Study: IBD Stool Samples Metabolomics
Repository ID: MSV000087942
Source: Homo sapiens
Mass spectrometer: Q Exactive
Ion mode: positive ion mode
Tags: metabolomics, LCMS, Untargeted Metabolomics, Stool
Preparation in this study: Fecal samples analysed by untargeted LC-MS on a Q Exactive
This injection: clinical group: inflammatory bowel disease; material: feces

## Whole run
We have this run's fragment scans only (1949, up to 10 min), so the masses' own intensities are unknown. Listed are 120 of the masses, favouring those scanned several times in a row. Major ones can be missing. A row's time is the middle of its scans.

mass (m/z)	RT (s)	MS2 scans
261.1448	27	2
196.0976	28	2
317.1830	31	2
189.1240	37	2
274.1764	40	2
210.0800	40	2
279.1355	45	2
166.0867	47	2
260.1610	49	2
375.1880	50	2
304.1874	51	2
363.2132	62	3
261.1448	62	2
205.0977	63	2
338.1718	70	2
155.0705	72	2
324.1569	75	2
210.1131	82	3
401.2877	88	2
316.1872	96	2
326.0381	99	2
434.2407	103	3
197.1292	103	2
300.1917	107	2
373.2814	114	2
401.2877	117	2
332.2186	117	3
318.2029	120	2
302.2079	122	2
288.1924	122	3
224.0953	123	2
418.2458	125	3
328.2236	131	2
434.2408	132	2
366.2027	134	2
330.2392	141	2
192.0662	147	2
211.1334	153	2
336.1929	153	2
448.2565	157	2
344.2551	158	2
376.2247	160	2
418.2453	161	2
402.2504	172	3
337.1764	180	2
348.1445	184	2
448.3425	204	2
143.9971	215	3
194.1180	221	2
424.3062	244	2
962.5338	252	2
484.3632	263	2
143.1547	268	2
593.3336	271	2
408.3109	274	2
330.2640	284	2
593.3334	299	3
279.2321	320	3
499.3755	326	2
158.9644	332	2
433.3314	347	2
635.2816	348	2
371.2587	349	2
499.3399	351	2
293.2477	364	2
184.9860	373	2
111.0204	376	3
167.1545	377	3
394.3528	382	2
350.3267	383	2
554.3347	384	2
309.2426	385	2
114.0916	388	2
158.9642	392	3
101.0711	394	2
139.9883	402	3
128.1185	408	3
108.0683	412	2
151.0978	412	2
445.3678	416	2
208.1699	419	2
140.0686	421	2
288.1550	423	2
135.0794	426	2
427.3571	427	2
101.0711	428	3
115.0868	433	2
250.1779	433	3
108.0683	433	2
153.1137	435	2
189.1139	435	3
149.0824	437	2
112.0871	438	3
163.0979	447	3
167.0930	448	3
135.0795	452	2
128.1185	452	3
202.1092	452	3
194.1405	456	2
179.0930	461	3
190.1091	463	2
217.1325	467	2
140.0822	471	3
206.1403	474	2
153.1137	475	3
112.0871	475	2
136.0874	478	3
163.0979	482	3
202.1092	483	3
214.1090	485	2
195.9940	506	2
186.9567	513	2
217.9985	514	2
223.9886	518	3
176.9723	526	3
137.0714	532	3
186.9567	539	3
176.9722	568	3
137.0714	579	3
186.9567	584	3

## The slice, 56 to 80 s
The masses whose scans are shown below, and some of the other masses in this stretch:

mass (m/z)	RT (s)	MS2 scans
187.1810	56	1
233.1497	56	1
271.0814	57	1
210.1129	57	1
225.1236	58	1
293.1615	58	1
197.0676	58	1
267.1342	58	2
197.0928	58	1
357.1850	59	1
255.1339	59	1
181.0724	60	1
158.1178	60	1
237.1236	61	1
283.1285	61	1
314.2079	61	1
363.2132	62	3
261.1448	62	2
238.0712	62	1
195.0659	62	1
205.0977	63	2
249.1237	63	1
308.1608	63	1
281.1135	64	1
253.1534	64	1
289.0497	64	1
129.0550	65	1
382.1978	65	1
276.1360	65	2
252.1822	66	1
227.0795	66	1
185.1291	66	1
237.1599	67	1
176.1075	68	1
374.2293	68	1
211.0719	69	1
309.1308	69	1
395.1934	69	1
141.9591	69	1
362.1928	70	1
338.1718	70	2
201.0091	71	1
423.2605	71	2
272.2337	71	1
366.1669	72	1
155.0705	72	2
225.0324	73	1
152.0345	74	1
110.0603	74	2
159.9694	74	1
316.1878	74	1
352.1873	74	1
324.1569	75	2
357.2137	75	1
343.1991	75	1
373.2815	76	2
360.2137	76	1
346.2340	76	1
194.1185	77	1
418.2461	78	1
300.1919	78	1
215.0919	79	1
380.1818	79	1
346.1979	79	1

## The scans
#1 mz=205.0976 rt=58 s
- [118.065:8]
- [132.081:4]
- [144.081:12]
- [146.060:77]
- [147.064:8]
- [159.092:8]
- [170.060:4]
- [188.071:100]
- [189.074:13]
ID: Neutral formula C11H12N2O2 ([M+H]+); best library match Tryptophan, SMILES NC(Cc1c[nH]c2ccccc12)C(=O)O. The spectrum does not separate it from O=C(O)CNCc1c[nH]c2ccccc12.
Fragment ions:
m/z 118.065 C8H8N+ (C3H5NO2 lost)
m/z 132.081 C9H10N+ (C2H3NO2 lost)
m/z 144.081 C10H10N+ (CH3NO2 lost)
m/z 146.060 C9H8NO+ (C2H5NO lost)
m/z 159.092 C10H11N2+ (CH2O2 lost)
m/z 170.060 C11H8NO+ (H2O + NH3 lost)
m/z 188.071 C11H10NO2+ (NH3 lost)

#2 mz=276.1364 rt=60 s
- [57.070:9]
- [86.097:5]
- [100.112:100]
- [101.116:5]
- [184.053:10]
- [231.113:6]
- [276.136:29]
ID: Low-mass fragments fit 100.112 C6H14N+, 57.070 C4H9+. Tentative formulas, best first: C12H23NO4P+, score 0.22.

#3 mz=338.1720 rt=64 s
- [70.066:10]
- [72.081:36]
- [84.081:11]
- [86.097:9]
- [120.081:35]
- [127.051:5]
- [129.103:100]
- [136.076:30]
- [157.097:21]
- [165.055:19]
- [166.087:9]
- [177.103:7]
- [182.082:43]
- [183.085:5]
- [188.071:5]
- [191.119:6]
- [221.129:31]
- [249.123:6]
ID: Ion C16H24N3O5+, likely [M+H]+ of C16H23N3O5; structure open. Confidence 0.98.
Ranked candidates for C16H23N3O5 [M+H]+:
Gly-Val-Tyr, CC(C)C(NC(=O)CN)C(=O)NC(Cc1ccc(O)cc1)C(=O)O, p=0.19
Val-Gly-Tyr, CC(C)C(N)C(=O)NCC(=O)NC(Cc1ccc(O)cc1)C(=O)O, p=0.04
not listed, p=0.77
Fragment ions:
m/z 70.066 C4H8N+
m/z 72.081 C4H10N+
m/z 84.081 C5H10N+
m/z 86.097 C5H12N+
m/z 120.081 C8H10N+
m/z 127.051 C5H7N2O2+
m/z 129.103 C6H13N2O+
m/z 136.076 C8H10NO+
m/z 157.097 C7H13N2O2+
m/z 165.055 C9H9O3+
m/z 166.087 C9H12NO2+
m/z 177.103 C10H13N2O+
m/z 182.082 C9H12NO3+
m/z 188.071 C11H10NO2+
m/z 191.119 C11H15N2O+
m/z 221.129 C12H17N2O2+
m/z 249.123 C13H17N2O3+ (C3H7NO2 lost)

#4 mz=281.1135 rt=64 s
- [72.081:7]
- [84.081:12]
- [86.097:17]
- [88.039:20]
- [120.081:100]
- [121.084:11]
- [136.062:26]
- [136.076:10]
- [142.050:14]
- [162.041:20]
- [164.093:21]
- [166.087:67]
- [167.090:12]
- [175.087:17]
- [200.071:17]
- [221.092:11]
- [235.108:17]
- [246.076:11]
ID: Level 3: C13H16N2O5 | [M+H]+ | Asp-Phe or isomer | NC(CC(=O)O)C(O)=NC(Cc1ccccc1)C(=O)O.
Fragment ions:
m/z 88.039 C3H6NO2+
m/z 120.081 C8H10N+
m/z 166.087 C9H12NO2+
m/z 175.087 C10H11N2O+
m/z 200.071 C12H10NO2+
m/z 221.092 C11H13N2O3+ (C2H4O2 lost)
m/z 235.108 C12H15N2O3+ (CH2O2 lost)
m/z 246.076 C13H12NO4+ (H2O + NH3 lost)

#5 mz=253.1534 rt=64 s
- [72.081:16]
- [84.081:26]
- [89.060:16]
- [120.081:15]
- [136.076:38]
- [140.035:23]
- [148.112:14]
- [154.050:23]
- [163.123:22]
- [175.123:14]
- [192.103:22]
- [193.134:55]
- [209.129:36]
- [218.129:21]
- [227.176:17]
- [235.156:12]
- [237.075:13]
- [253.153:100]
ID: Ion C11H22N2NaO3+, likely [M+Na]+ of C11H22N2O3; structure open. Confidence 0.79. Likely class: Carboxylic acids and derivatives. A better scan would help confirm this.
Fragment ions:
m/z 72.081 C4H10N+
m/z 84.081 C5H10N+
m/z 120.081 C8H10N+
m/z 136.076 C8H10NO+
m/z 148.112 C10H14N+
m/z 163.123 C10H15N2+
m/z 175.123 C11H15N2+
m/z 193.134 C11H17N2O+
m/z 253.153 precursor

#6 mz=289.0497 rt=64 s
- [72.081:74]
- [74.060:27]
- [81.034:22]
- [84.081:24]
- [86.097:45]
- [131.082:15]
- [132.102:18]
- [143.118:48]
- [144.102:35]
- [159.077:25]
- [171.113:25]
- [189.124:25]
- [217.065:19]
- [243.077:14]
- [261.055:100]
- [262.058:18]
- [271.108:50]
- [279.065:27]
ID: Losses from the precursor: CO to 261.055. Low-mass fragments fit 159.077 C6H11N2O3+, 131.082 C5H11N2O2+, 86.097 C5H12N+, 84.081 C5H10N+, 81.034 C5H5O+, 74.060 C3H8NO+, 72.081 C4H10N+. Commonly read as 86.097 (leucine or isoleucine immonium), 84.081 (lysine or pipecolate immonium), though other structures fit.

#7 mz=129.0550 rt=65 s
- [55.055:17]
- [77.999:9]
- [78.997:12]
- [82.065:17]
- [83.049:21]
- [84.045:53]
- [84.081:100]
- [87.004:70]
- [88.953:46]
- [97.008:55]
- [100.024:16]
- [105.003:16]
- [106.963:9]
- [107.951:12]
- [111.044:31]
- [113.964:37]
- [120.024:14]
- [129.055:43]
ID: Losses from the precursor: H2O to 111.044, CH2O2 to 83.049, C2H2O3 to 55.055. Low-mass fragments fit 111.044 C6H7O2+, 84.045 C4H6NO+, 83.049 C5H7O+, 55.055 C4H7+. Commonly read as 84.045 (glutamate or glutamine fragment), though other structures fit.

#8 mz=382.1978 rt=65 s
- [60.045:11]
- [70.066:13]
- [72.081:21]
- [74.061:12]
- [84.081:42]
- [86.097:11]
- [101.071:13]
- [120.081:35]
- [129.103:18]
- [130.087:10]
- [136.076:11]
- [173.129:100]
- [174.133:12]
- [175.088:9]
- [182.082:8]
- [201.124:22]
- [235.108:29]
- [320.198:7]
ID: [M+H]+ of C18H27N3O6; a weak lead is Thr-Val-Tyr, CC(C)C(NC(=O)C(N)C(C)O)C(=O)NC(Cc1ccc(O)cc1)C(=O)O or something close to it. Confidence 0.52.
Ranked candidates for C18H27N3O6 [M+H]+:
Thr-Val-Tyr, CC(C)C(NC(=O)C(N)C(C)O)C(=O)NC(Cc1ccc(O)cc1)C(=O)O, p=0.20
Val-Thr-Tyr, CC(C)C(N)C(=O)NC(C(=O)NC(Cc1ccc(O)cc1)C(=O)O)C(C)O, p=0.05
Ser-Ile-Tyr, CCC(C)C(NC(=O)C(N)CO)C(=O)NC(Cc1ccc(O)cc1)C(=O)O, p=0.05
not listed, p=0.70
Fragment ions:
m/z 60.045 C2H6NO+
m/z 70.066 C4H8N+
m/z 72.081 C4H10N+
m/z 74.061 C3H8NO+
m/z 84.081 C5H10N+
m/z 86.097 C5H12N+
m/z 101.071 C4H9N2O+
m/z 120.081 C8H10N+
m/z 129.103 C6H13N2O+
m/z 130.087 C6H12NO2+
m/z 136.076 C8H10NO+
m/z 173.129 C8H17N2O2+
m/z 175.088 C10H11N2O+
m/z 182.082 C9H12NO3+
m/z 201.124 C9H17N2O3+
m/z 235.108 C12H15N2O3+
m/z 320.198 C17H26N3O3+ (CH2O3 lost)

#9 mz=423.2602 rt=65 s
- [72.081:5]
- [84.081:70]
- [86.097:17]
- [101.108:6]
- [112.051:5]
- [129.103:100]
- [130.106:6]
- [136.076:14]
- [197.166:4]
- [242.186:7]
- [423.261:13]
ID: [M+H]+ of C21H34N4O5; a weak lead is Lys-Leu-Tyr, CC(C)CC(NC(=O)C(N)CCCCN)C(=O)NC(Cc1ccc(O)cc1)C(=O)O or something close to it. Confidence 0.53. Likely class: Polypeptides.
Ranked candidates for C21H34N4O5 [M+H]+:
Lys-Leu-Tyr, CC(C)CC(NC(=O)C(N)CCCCN)C(=O)NC(Cc1ccc(O)cc1)C(=O)O, p=0.24
Lys-Ile-Tyr, CCC(C)C(NC(=O)C(N)CCCCN)C(=O)NC(Cc1ccc(O)cc1)C(=O)O, p=0.13
Leu-Lys-Tyr, CC(C)CC(N)C(=O)NC(CCCCN)C(=O)NC(Cc1ccc(O)cc1)C(=O)O, p=0.11
not listed, p=0.52
Fragment ions:
m/z 72.081 C4H10N+
m/z 84.081 C5H10N+
m/z 86.097 C5H12N+
m/z 101.108 C5H13N2+
m/z 112.051 C4H6N3O+
m/z 129.103 C6H13N2O+
m/z 136.076 C8H10NO+
m/z 197.166 C11H21N2O+
m/z 242.186 C12H24N3O2+
m/z 423.261 precursor

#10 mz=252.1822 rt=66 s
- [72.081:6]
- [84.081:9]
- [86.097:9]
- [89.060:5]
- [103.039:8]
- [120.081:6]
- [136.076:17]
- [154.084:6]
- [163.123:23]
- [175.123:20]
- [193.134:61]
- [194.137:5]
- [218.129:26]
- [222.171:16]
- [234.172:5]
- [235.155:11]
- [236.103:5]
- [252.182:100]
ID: Ion formula probably C12H22N5O+. Confidence 0.68.
Ranked candidates for C12H21N5O [M+H]+:
Arglecin, CC(C)Cc1ncc(CCCNC(=N)N)[nH]c1=O, p=0.26
CC(C)C1C(=O)C(CCCNC(=N)N)=NC=C1N, p=0.13
not listed, p=0.61
Fragment ions:
m/z 72.081 C4H10N+
m/z 84.081 C5H10N+
m/z 86.097 C5H12N+
m/z 120.081 C8H10N+
m/z 136.076 C8H10NO+
m/z 163.123 C10H15N2+ (C2H7N3O lost)
m/z 175.123 C11H15N2+ (CH7N3O lost)
m/z 193.134 C11H17N2O+ (CH5N3 lost)
m/z 222.171 C11H20N5+ (CH2O lost)
m/z 234.172 C12H20N5+ (H2O lost)
m/z 235.155 C12H19N4O+ (NH3 lost)
m/z 252.182 precursor

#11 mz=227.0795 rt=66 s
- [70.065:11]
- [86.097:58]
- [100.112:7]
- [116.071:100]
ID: Comes out with scan 1, and the two masses fit one molecule, C11H12N2O2, as [M+H]+ there and [M+Na]+ here. Tentatively Tryptophan, NC(Cc1c[nH]c2ccccc12)C(=O)O (C11H12N2O2, [M+Na]+). Confidence 0.57.
Ranked candidates for C11H12N2O2 [M+Na]+:
Tryptophan, NC(Cc1c[nH]c2ccccc12)C(=O)O, p=0.57
not listed, p=0.43
Fragment ions:
m/z 70.065 C4H8N+
m/z 116.071 C5H10NO2+

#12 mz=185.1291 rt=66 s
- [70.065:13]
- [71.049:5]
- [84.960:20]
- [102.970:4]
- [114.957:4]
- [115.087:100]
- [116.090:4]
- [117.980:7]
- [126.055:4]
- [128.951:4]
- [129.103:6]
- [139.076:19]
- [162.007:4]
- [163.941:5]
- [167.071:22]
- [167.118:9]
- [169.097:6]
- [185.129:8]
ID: Ion C9H17N2O2+, likely [M+H]+ of C9H16N2O2; structure open. Confidence 0.78.
Ranked candidates for C9H16N2O2 [M+H]+:
N-(2-oxopiperidin-3-yl)butanamide, CCCC(=O)NC1CCCNC1=O, p=0.17
not listed, p=0.83
Fragment ions:
m/z 70.065 C4H8N+
m/z 71.049 C4H7O+
m/z 115.087 C5H11N2O+ (C4H6O lost)
m/z 126.055 C6H8NO2+ (C3H9N lost)
m/z 129.103 C6H13N2O+ (C3H4O lost)
m/z 139.076 C8H11O2+ (CH6N2 lost)
m/z 167.118 C9H15N2O+ (H2O lost)
m/z 169.097 C8H13N2O2+ (CH4 lost)
m/z 185.129 precursor

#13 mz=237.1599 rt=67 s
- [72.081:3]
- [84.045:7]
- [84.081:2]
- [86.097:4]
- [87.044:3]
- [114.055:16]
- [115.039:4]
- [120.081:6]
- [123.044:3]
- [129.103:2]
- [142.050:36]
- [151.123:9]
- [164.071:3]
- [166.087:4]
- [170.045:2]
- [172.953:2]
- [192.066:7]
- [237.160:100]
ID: Ion formula probably C13H21N2O2+. A better scan would help confirm this. Confidence 0.79.
Fragment ions:
m/z 72.081 C4H10N+
m/z 84.045 C4H6NO+
m/z 84.081 C5H10N+
m/z 86.097 C5H12N+
m/z 87.044 C4H7O2+
m/z 114.055 C5H8NO2+
m/z 120.081 C8H10N+
m/z 123.044 C7H7O2+
m/z 129.103 C6H13N2O+
m/z 151.123 C9H15N2+ (C4H6O2 lost)
m/z 164.071 C9H10NO2+ (C4H11N lost)
m/z 166.087 C9H12NO2+ (C4H9N lost)
m/z 237.160 precursor

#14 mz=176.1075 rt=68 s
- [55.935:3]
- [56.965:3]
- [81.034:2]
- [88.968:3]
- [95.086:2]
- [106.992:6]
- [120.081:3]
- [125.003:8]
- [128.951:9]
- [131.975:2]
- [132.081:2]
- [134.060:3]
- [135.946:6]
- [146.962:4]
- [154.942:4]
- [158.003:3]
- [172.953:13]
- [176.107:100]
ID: Ion formula probably C11H14NO+. A better scan would help confirm this.

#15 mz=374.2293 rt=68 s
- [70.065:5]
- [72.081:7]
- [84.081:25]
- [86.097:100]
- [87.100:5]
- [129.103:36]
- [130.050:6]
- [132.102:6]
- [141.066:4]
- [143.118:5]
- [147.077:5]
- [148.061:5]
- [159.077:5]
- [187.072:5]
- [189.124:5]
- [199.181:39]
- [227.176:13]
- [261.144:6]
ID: [M+H]+ of C17H31N3O6; a weak lead is Ile-Ile-Glu, CCC(C)C(N)C(=O)NC(C(=O)NC(CCC(=O)O)C(=O)O)C(C)CC or something close to it. Confidence 0.51.
Ranked candidates for C17H31N3O6 [M+H]+:
Ile-Ile-Glu, CCC(C)C(N)C(=O)NC(C(=O)NC(CCC(=O)O)C(=O)O)C(C)CC, p=0.16
Leu-Leu-Glu, CC(C)CC(N)C(=O)NC(CC(C)C)C(=O)NC(CCC(=O)O)C(=O)O, p=0.10
Ile-Leu-Glu, CCC(C)C(N)C(=O)NC(CC(C)C)C(=O)NC(CCC(=O)O)C(=O)O, p=0.07
Leu-Ile-Glu, CCC(C)C(NC(=O)C(N)CC(C)C)C(=O)NC(CCC(=O)O)C(=O)O, p=0.05
not listed, p=0.62
Fragment ions:
m/z 70.065 C4H8N+
m/z 72.081 C4H10N+
m/z 84.081 C5H10N+
m/z 86.097 C5H12N+
m/z 129.103 C6H13N2O+
m/z 130.050 C5H8NO3+
m/z 132.102 C6H14NO2+
m/z 141.066 C6H9N2O2+
m/z 143.118 C7H15N2O+
m/z 147.077 C5H11N2O3+
m/z 148.061 C5H10NO4+
m/z 159.077 C6H11N2O3+
m/z 187.072 C7H11N2O4+
m/z 189.124 C8H17N2O3+
m/z 199.181 C11H23N2O+
m/z 227.176 C12H23N2O2+
m/z 261.144 C11H21N2O5+

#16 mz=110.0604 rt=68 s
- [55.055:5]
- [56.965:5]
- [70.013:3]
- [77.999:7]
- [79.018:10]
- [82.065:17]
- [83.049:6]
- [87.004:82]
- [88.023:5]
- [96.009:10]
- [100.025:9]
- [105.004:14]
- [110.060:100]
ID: Composition C6H8NO+; not identified further. A better scan would help confirm this.

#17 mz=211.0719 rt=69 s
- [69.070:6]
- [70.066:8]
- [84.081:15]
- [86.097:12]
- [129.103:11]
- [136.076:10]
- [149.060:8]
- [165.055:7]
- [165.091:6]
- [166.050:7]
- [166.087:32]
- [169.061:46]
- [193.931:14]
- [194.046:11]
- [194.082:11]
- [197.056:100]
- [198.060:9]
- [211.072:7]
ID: Ion C9H11N2O4+, likely [M+H]+ of C9H10N2O4; structure open. Confidence 0.92.
Fragment ions:
m/z 69.070 C5H9+
m/z 70.066 C4H8N+
m/z 136.076 C8H10NO+ (CHNO3 lost)
m/z 166.050 C8H8NO3+ (CH3NO lost)
m/z 169.061 C7H9N2O3+ (C2H2O lost)
m/z 194.046 C9H8NO4+ (NH3 lost)
m/z 197.056 C8H9N2O4+ (CH2 lost)
m/z 211.072 precursor

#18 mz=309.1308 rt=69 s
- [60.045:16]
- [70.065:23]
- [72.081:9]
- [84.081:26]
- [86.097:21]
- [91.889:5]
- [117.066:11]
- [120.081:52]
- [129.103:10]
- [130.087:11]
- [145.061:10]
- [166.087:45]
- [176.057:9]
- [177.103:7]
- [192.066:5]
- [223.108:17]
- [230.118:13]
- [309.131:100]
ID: Low-mass fragments fit 166.087 C9H12NO2+, 145.061 C5H9N2O3+, 130.087 C6H12NO2+, 129.103 C6H13N2O+, 120.081 C8H10N+, 117.066 C4H9N2O2+, 86.097 C5H12N+, 84.081 C5H10N+, 72.081 C4H10N+, 70.065 C4H8N+, 60.045 C2H6NO+. Commonly read as 120.081 (phenylalanine immonium), 86.097 (leucine or isoleucine immonium), 84.081 (lysine or pipecolate immonium), though other structures fit. Tentative formulas, best first: C12H17N6O4+, score 0.48.

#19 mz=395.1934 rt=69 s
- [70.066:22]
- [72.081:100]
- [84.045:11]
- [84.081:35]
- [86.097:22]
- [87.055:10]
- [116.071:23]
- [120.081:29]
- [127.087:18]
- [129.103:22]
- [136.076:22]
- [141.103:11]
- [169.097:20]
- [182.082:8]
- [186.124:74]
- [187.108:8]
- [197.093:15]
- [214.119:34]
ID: [M+H]+ of C18H26N4O6; a weak lead is Asn-Val-Tyr, CC(C)C(NC(=O)C(N)CC(N)=O)C(=O)NC(Cc1ccc(O)cc1)C(=O)O or something close to it. Confidence 0.52.
Fragment ions:
m/z 70.066 C4H8N+
m/z 72.081 C4H10N+
m/z 84.045 C4H6NO+
m/z 84.081 C5H10N+
m/z 86.097 C5H12N+
m/z 87.055 C3H7N2O+
m/z 116.071 C5H10NO2+
m/z 120.081 C8H10N+
m/z 127.087 C6H11N2O+
m/z 129.103 C6H13N2O+
m/z 136.076 C8H10NO+
m/z 141.103 C7H13N2O+
m/z 169.097 C8H13N2O2+
m/z 182.082 C9H12NO3+
m/z 186.124 C8H16N3O2+
m/z 187.108 C8H15N2O3+
m/z 197.093 C9H13N2O3+
m/z 214.119 C9H16N3O3+

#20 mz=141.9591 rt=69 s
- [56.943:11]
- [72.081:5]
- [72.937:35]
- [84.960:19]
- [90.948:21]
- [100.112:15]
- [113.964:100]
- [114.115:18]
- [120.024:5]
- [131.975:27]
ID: Reads as inorganic or metal-containing ion. Confidence 0.80.

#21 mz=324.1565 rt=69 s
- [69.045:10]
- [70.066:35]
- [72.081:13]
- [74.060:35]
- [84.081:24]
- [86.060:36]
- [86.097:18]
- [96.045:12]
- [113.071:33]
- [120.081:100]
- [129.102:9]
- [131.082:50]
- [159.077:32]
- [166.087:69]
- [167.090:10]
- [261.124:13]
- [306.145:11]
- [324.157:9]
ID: [M+H]+ of C15H21N3O5; a weak lead is Gly-Thr-Phe, CC(O)C(NC(=O)CN)C(=O)NC(Cc1ccccc1)C(=O)O or something close to it. Confidence 0.62.
Fragment ions:
m/z 69.045 C3H5N2+
m/z 70.066 C4H8N+
m/z 72.081 C4H10N+
m/z 74.060 C3H8NO+
m/z 84.081 C5H10N+
m/z 86.060 C4H8NO+
m/z 86.097 C5H12N+
m/z 96.045 C5H6NO+
m/z 113.071 C5H9N2O+
m/z 120.081 C8H10N+
m/z 129.102 C6H13N2O+
m/z 131.082 C5H11N2O2+
m/z 159.077 C6H11N2O3+
m/z 166.087 C9H12NO2+
m/z 261.124 C14H17N2O3+ (CH5NO2 lost)
m/z 306.145 C15H20N3O4+ (H2O lost)
m/z 324.157 precursor

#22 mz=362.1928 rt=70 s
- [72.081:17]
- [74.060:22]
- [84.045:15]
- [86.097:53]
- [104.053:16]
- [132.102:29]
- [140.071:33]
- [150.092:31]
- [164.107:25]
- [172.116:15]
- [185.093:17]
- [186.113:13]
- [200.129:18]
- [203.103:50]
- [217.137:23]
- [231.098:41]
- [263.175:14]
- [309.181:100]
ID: Ion C15H28N3O7+, likely [M+H]+ of C15H27N3O7; structure open. Confidence 0.96.
Ranked candidates for C15H27N3O7 [M+H]+:
Thr-Glu-Leu, CC(C)CC(NC(=O)C(CCC(=O)O)NC(=O)C(N)C(C)O)C(=O)O, p=0.06
Thr-Glu-Ile, CCC(C)C(NC(=O)C(CCC(=O)O)NC(=O)C(N)C(C)O)C(=O)O, p=0.05
not listed, p=0.89
Fragment ions:
m/z 72.081 C4H10N+
m/z 74.060 C3H8NO+
m/z 84.045 C4H6NO+
m/z 86.097 C5H12N+
m/z 132.102 C6H14NO2+
m/z 140.071 C7H10NO2+
m/z 150.092 C9H12NO+
m/z 164.107 C10H14NO+
m/z 185.093 C8H13N2O3+
m/z 186.113 C9H16NO3+
m/z 200.129 C10H18NO3+
m/z 203.103 C8H15N2O4+
m/z 231.098 C9H15N2O5+

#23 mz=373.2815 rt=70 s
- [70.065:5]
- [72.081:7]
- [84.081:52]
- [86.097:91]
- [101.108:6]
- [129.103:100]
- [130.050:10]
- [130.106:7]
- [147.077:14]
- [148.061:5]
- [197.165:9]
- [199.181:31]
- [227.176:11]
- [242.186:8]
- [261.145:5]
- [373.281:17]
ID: Ion C18H37N4O4+, likely [M+H]+ of C18H36N4O4; structure open. Confidence 0.98.
Ranked candidates for C18H36N4O4 [M+H]+:
Lys-Leu-Leu, CC(C)CC(NC(=O)C(CC(C)C)NC(=O)C(N)CCCCN)C(=O)O, p=0.08
Lys-Leu-Ile, CCC(C)C(NC(=O)C(CC(C)C)NC(=O)C(N)CCCCN)C(=O)O, p=0.04
Lys-Ile-Leu, CCC(C)C(NC(=O)C(N)CCCCN)C(=O)NC(CC(C)C)C(=O)O, p=0.04
Lys-Ile-Ile, CCC(C)C(NC(=O)C(NC(=O)C(N)CCCCN)C(C)CC)C(=O)O, p=0.04
not listed, p=0.80
Fragment ions:
m/z 70.065 C4H8N+
m/z 72.081 C4H10N+
m/z 84.081 C5H10N+
m/z 86.097 C5H12N+
m/z 101.108 C5H13N2+
m/z 129.103 C6H13N2O+
m/z 130.050 C5H8NO3+
m/z 147.077 C5H11N2O3+
m/z 148.061 C5H10NO4+
m/z 197.165 C11H21N2O+
m/z 199.181 C11H23N2O+
m/z 227.176 C12H23N2O2+
m/z 242.186 C12H24N3O2+
m/z 373.281 precursor

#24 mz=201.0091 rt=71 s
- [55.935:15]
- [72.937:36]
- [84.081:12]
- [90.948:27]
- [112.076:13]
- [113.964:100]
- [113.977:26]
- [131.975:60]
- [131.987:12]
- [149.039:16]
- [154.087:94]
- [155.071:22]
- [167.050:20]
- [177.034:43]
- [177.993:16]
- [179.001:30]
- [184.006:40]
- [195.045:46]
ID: Reads as iron adduct ion (FeC7H10N2Na+). Confidence 0.96.

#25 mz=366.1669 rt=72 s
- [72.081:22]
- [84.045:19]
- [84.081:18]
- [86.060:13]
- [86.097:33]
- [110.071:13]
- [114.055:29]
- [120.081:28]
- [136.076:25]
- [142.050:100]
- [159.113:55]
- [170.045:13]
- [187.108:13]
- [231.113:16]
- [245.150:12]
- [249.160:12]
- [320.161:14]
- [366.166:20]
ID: Ion C17H24N3O6+, likely [M+H]+ of C17H23N3O6; structure open. Confidence 0.85.
Fragment ions:
m/z 72.081 C4H10N+
m/z 84.045 C4H6NO+
m/z 84.081 C5H10N+
m/z 86.060 C4H8NO+
m/z 86.097 C5H12N+
m/z 110.071 C5H8N3+
m/z 114.055 C5H8NO2+
m/z 120.081 C8H10N+
m/z 136.076 C8H10NO+
m/z 142.050 C6H8NO3+
m/z 159.113 C7H15N2O2+
m/z 170.045 C7H8NO4+
m/z 187.108 C8H15N2O3+
m/z 231.113 C13H15N2O2+
m/z 245.150 C11H21N2O4+
m/z 249.160 C14H21N2O2+
m/z 320.161 C16H22N3O4+ (CH2O2 lost)
m/z 366.166 precursor

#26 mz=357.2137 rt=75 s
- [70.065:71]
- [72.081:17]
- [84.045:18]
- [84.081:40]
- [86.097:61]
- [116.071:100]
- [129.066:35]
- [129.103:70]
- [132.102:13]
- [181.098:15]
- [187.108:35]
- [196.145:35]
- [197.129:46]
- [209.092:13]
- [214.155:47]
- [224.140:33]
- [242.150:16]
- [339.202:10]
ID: Ion C16H29N4O5+, likely [M+H]+ of C16H28N4O5; structure open. Confidence 0.97.
Ranked candidates for C16H28N4O5 [M+H]+:
Gln-Ile-Pro, CCC(C)C(NC(=O)C(N)CCC(N)=O)C(=O)N1CCCC1C(=O)O, p=0.12
Gln-Leu-Pro, CC(C)CC(NC(=O)C(N)CCC(N)=O)C(=O)N1CCCC1C(=O)O, p=0.08
not listed, p=0.80
Fragment ions:
m/z 70.065 C4H8N+
m/z 72.081 C4H10N+
m/z 84.045 C4H6NO+
m/z 84.081 C5H10N+
m/z 86.097 C5H12N+
m/z 116.071 C5H10NO2+
m/z 129.066 C5H9N2O2+
m/z 129.103 C6H13N2O+
m/z 132.102 C6H14NO2+
m/z 181.098 C9H13N2O2+
m/z 187.108 C8H15N2O3+
m/z 196.145 C10H18N3O+
m/z 197.129 C10H17N2O2+
m/z 209.092 C10H13N2O3+
m/z 214.155 C10H20N3O2+
m/z 224.140 C11H18N3O2+
m/z 242.150 C11H20N3O3+

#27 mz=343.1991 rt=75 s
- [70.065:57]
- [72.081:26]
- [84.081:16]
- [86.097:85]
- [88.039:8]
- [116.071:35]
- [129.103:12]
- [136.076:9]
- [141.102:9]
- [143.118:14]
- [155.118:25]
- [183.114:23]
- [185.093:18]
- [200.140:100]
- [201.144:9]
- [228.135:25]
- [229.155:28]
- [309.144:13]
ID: Ion C15H27N4O5+, likely [M+H]+ of C15H26N4O5; structure open. Confidence 0.98.
Ranked candidates for C15H26N4O5 [M+H]+:
Asn-Ile-Pro, CCC(C)C(NC(=O)C(N)CC(N)=O)C(=O)N1CCCC1C(=O)O, p=0.12
Asn-Leu-Pro, CC(C)CC(NC(=O)C(N)CC(N)=O)C(=O)N1CCCC1C(=O)O, p=0.06
not listed, p=0.82
Fragment ions:
m/z 70.065 C4H8N+
m/z 72.081 C4H10N+
m/z 84.081 C5H10N+
m/z 86.097 C5H12N+
m/z 88.039 C3H6NO2+
m/z 116.071 C5H10NO2+
m/z 129.103 C6H13N2O+
m/z 136.076 C8H10NO+
m/z 141.102 C7H13N2O+
m/z 143.118 C7H15N2O+
m/z 155.118 C8H15N2O+
m/z 183.114 C9H15N2O2+
m/z 185.093 C8H13N2O3+
m/z 200.140 C9H18N3O2+
m/z 228.135 C10H18N3O3+
m/z 229.155 C11H21N2O3+

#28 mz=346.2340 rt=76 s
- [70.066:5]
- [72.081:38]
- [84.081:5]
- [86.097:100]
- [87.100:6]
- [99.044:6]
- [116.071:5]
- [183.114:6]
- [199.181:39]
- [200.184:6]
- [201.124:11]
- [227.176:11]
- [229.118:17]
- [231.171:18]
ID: Ion C16H32N3O5+, likely [M+H]+ of C16H31N3O5; structure open. Confidence 0.95.
Fragment ions:
m/z 70.066 C4H8N+
m/z 72.081 C4H10N+
m/z 84.081 C5H10N+
m/z 86.097 C5H12N+
m/z 99.044 C5H7O2+
m/z 116.071 C5H10NO2+
m/z 183.114 C9H15N2O2+
m/z 199.181 C11H23N2O+
m/z 201.124 C9H17N2O3+
m/z 227.176 C12H23N2O2+
m/z 229.118 C10H17N2O4+
m/z 231.171 C11H23N2O3+

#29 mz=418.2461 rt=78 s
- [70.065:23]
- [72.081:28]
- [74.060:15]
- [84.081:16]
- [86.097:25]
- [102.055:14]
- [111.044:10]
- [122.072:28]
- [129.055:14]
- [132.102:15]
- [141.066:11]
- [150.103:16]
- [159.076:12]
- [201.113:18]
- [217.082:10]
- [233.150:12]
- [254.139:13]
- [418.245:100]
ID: Low-mass fragments fit 159.076 C6H11N2O3+, 150.103 C8H12N3+, 141.066 C6H9N2O2+, 132.102 C6H14NO2+, 129.055 C6H9O3+, 122.072 C6H8N3+, 111.044 C6H7O2+, 102.055 C4H8NO2+, 86.097 C5H12N+, 84.081 C5H10N+, 74.060 C3H8NO+, 72.081 C4H10N+, 70.065 C4H8N+. Commonly read as 86.097 (leucine or isoleucine immonium), 84.081 (lysine or pipecolate immonium), 70.065 (proline immonium), though other structures fit.

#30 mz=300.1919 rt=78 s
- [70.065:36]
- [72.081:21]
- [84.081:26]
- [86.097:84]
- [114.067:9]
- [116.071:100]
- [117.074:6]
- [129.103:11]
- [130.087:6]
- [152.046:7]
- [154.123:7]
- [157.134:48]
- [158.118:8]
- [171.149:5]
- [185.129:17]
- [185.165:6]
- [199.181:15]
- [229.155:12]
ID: Ion C14H26N3O4+, likely [M+H]+ of C14H25N3O4; structure open. Confidence 0.96.
Ranked candidates for C14H25N3O4 [M+H]+:
Ala-Ile-Pro, CCC(C)C(NC(=O)C(C)N)C(=O)N1CCCC1C(=O)O, p=0.34
Ala-Leu-Pro, CC(C)CC(NC(=O)C(C)N)C(=O)N1CCCC1C(=O)O, p=0.09
Leu-Ala-Pro, CC(C)CC(N)C(=O)NC(C)C(=O)N1CCCC1C(=O)O, p=0.04
not listed, p=0.53
Fragment ions:
m/z 70.065 C4H8N+
m/z 72.081 C4H10N+
m/z 84.081 C5H10N+
m/z 86.097 C5H12N+
m/z 114.067 C4H8N3O+
m/z 116.071 C5H10NO2+
m/z 129.103 C6H13N2O+
m/z 130.087 C6H12NO2+
m/z 152.046 C6H6N3O2+
m/z 154.123 C9H16NO+
m/z 157.134 C8H17N2O+
m/z 158.118 C8H16NO2+
m/z 171.149 C9H19N2O+
m/z 185.129 C9H17N2O2+
m/z 185.165 C10H21N2O+
m/z 199.181 C11H23N2O+
m/z 229.155 C11H21N2O3+ (C3H5NO lost)

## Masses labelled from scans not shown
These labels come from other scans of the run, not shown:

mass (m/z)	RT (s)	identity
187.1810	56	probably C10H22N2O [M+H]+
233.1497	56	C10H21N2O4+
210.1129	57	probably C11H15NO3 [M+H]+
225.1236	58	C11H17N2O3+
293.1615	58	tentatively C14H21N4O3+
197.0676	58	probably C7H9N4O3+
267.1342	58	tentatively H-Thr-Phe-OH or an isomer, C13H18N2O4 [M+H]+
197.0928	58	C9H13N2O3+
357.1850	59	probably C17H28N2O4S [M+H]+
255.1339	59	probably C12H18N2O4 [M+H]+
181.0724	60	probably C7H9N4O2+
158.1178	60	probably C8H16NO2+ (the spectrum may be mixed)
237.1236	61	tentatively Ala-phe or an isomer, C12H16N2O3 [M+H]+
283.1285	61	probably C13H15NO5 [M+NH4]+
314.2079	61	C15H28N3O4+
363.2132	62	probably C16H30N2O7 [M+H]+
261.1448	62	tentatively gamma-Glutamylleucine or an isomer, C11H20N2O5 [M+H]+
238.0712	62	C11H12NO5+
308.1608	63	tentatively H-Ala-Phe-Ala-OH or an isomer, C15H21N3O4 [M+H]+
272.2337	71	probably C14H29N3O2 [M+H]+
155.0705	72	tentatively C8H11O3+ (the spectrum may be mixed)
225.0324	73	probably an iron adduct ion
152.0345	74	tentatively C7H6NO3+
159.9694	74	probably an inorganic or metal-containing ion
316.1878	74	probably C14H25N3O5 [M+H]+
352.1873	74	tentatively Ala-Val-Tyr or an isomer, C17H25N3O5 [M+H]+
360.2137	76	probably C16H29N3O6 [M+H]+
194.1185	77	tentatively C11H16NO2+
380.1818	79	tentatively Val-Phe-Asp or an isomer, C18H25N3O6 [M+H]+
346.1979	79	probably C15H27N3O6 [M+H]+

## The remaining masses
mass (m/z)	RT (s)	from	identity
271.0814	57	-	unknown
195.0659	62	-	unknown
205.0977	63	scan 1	putatively Tryptophan or an isomer, C11H12N2O2 [M+H]+
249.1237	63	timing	probably [M+H-H2O]+ of the molecule that gives 267.1342 (tentatively H-Thr-Phe-OH or an isomer)
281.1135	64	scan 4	tentatively Asp-Phe or an isomer, C13H16N2O5 [M+H]+
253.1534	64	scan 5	probably C11H22N2O3 [M+Na]+
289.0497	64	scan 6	unknown
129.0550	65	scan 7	unknown
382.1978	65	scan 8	tentatively Thr-Val-Tyr or an isomer, C18H27N3O6 [M+H]+
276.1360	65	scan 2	unknown
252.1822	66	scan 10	tentatively C12H22N5O+
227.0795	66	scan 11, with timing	probably [M+Na]+ of the molecule that gives 205.0977 (putatively Tryptophan or an isomer)
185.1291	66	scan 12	probably C9H16N2O2 [M+H]+
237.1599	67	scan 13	tentatively C13H21N2O2+
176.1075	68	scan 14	tentatively C11H14NO+
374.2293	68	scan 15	tentatively Ile-Ile-Glu or an isomer, C17H31N3O6 [M+H]+
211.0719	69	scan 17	probably C9H10N2O4 [M+H]+
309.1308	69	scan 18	unknown
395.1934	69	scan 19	tentatively Asn-Val-Tyr or an isomer, C18H26N4O6 [M+H]+
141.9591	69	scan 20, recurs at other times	probably an inorganic or metal-containing ion (perhaps background, or a peak's tail)
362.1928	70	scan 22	probably C15H27N3O7 [M+H]+
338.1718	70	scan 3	probably C16H23N3O5 [M+H]+
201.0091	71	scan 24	probably an iron adduct ion
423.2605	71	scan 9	tentatively Lys-Leu-Tyr or an isomer, C21H34N4O5 [M+H]+
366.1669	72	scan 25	probably C17H23N3O6 [M+H]+
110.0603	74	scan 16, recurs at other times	probably C6H8NO+ (perhaps background, or a peak's tail)
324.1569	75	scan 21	tentatively Gly-Thr-Phe or an isomer, C15H21N3O5 [M+H]+
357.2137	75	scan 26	probably C16H28N4O5 [M+H]+
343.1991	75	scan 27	probably C15H26N4O5 [M+H]+
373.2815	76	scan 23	probably C18H36N4O4 [M+H]+
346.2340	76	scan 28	probably C16H31N3O5 [M+H]+
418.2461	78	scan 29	unknown
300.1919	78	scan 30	probably C14H25N3O4 [M+H]+
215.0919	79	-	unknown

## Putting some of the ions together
- At 58 s, 2 masses probably come from one molecule, tentatively H-Thr-Phe-OH or an isomer (C13H18N2O4): 267.1342 [M+H]+ and 249.1237 [M+H-H2O]+.
- At 63 s, 2 masses probably come from one molecule, putatively Tryptophan or an isomer (C11H12N2O2): 205.0977 [M+H]+ and 227.0795 [M+Na]+.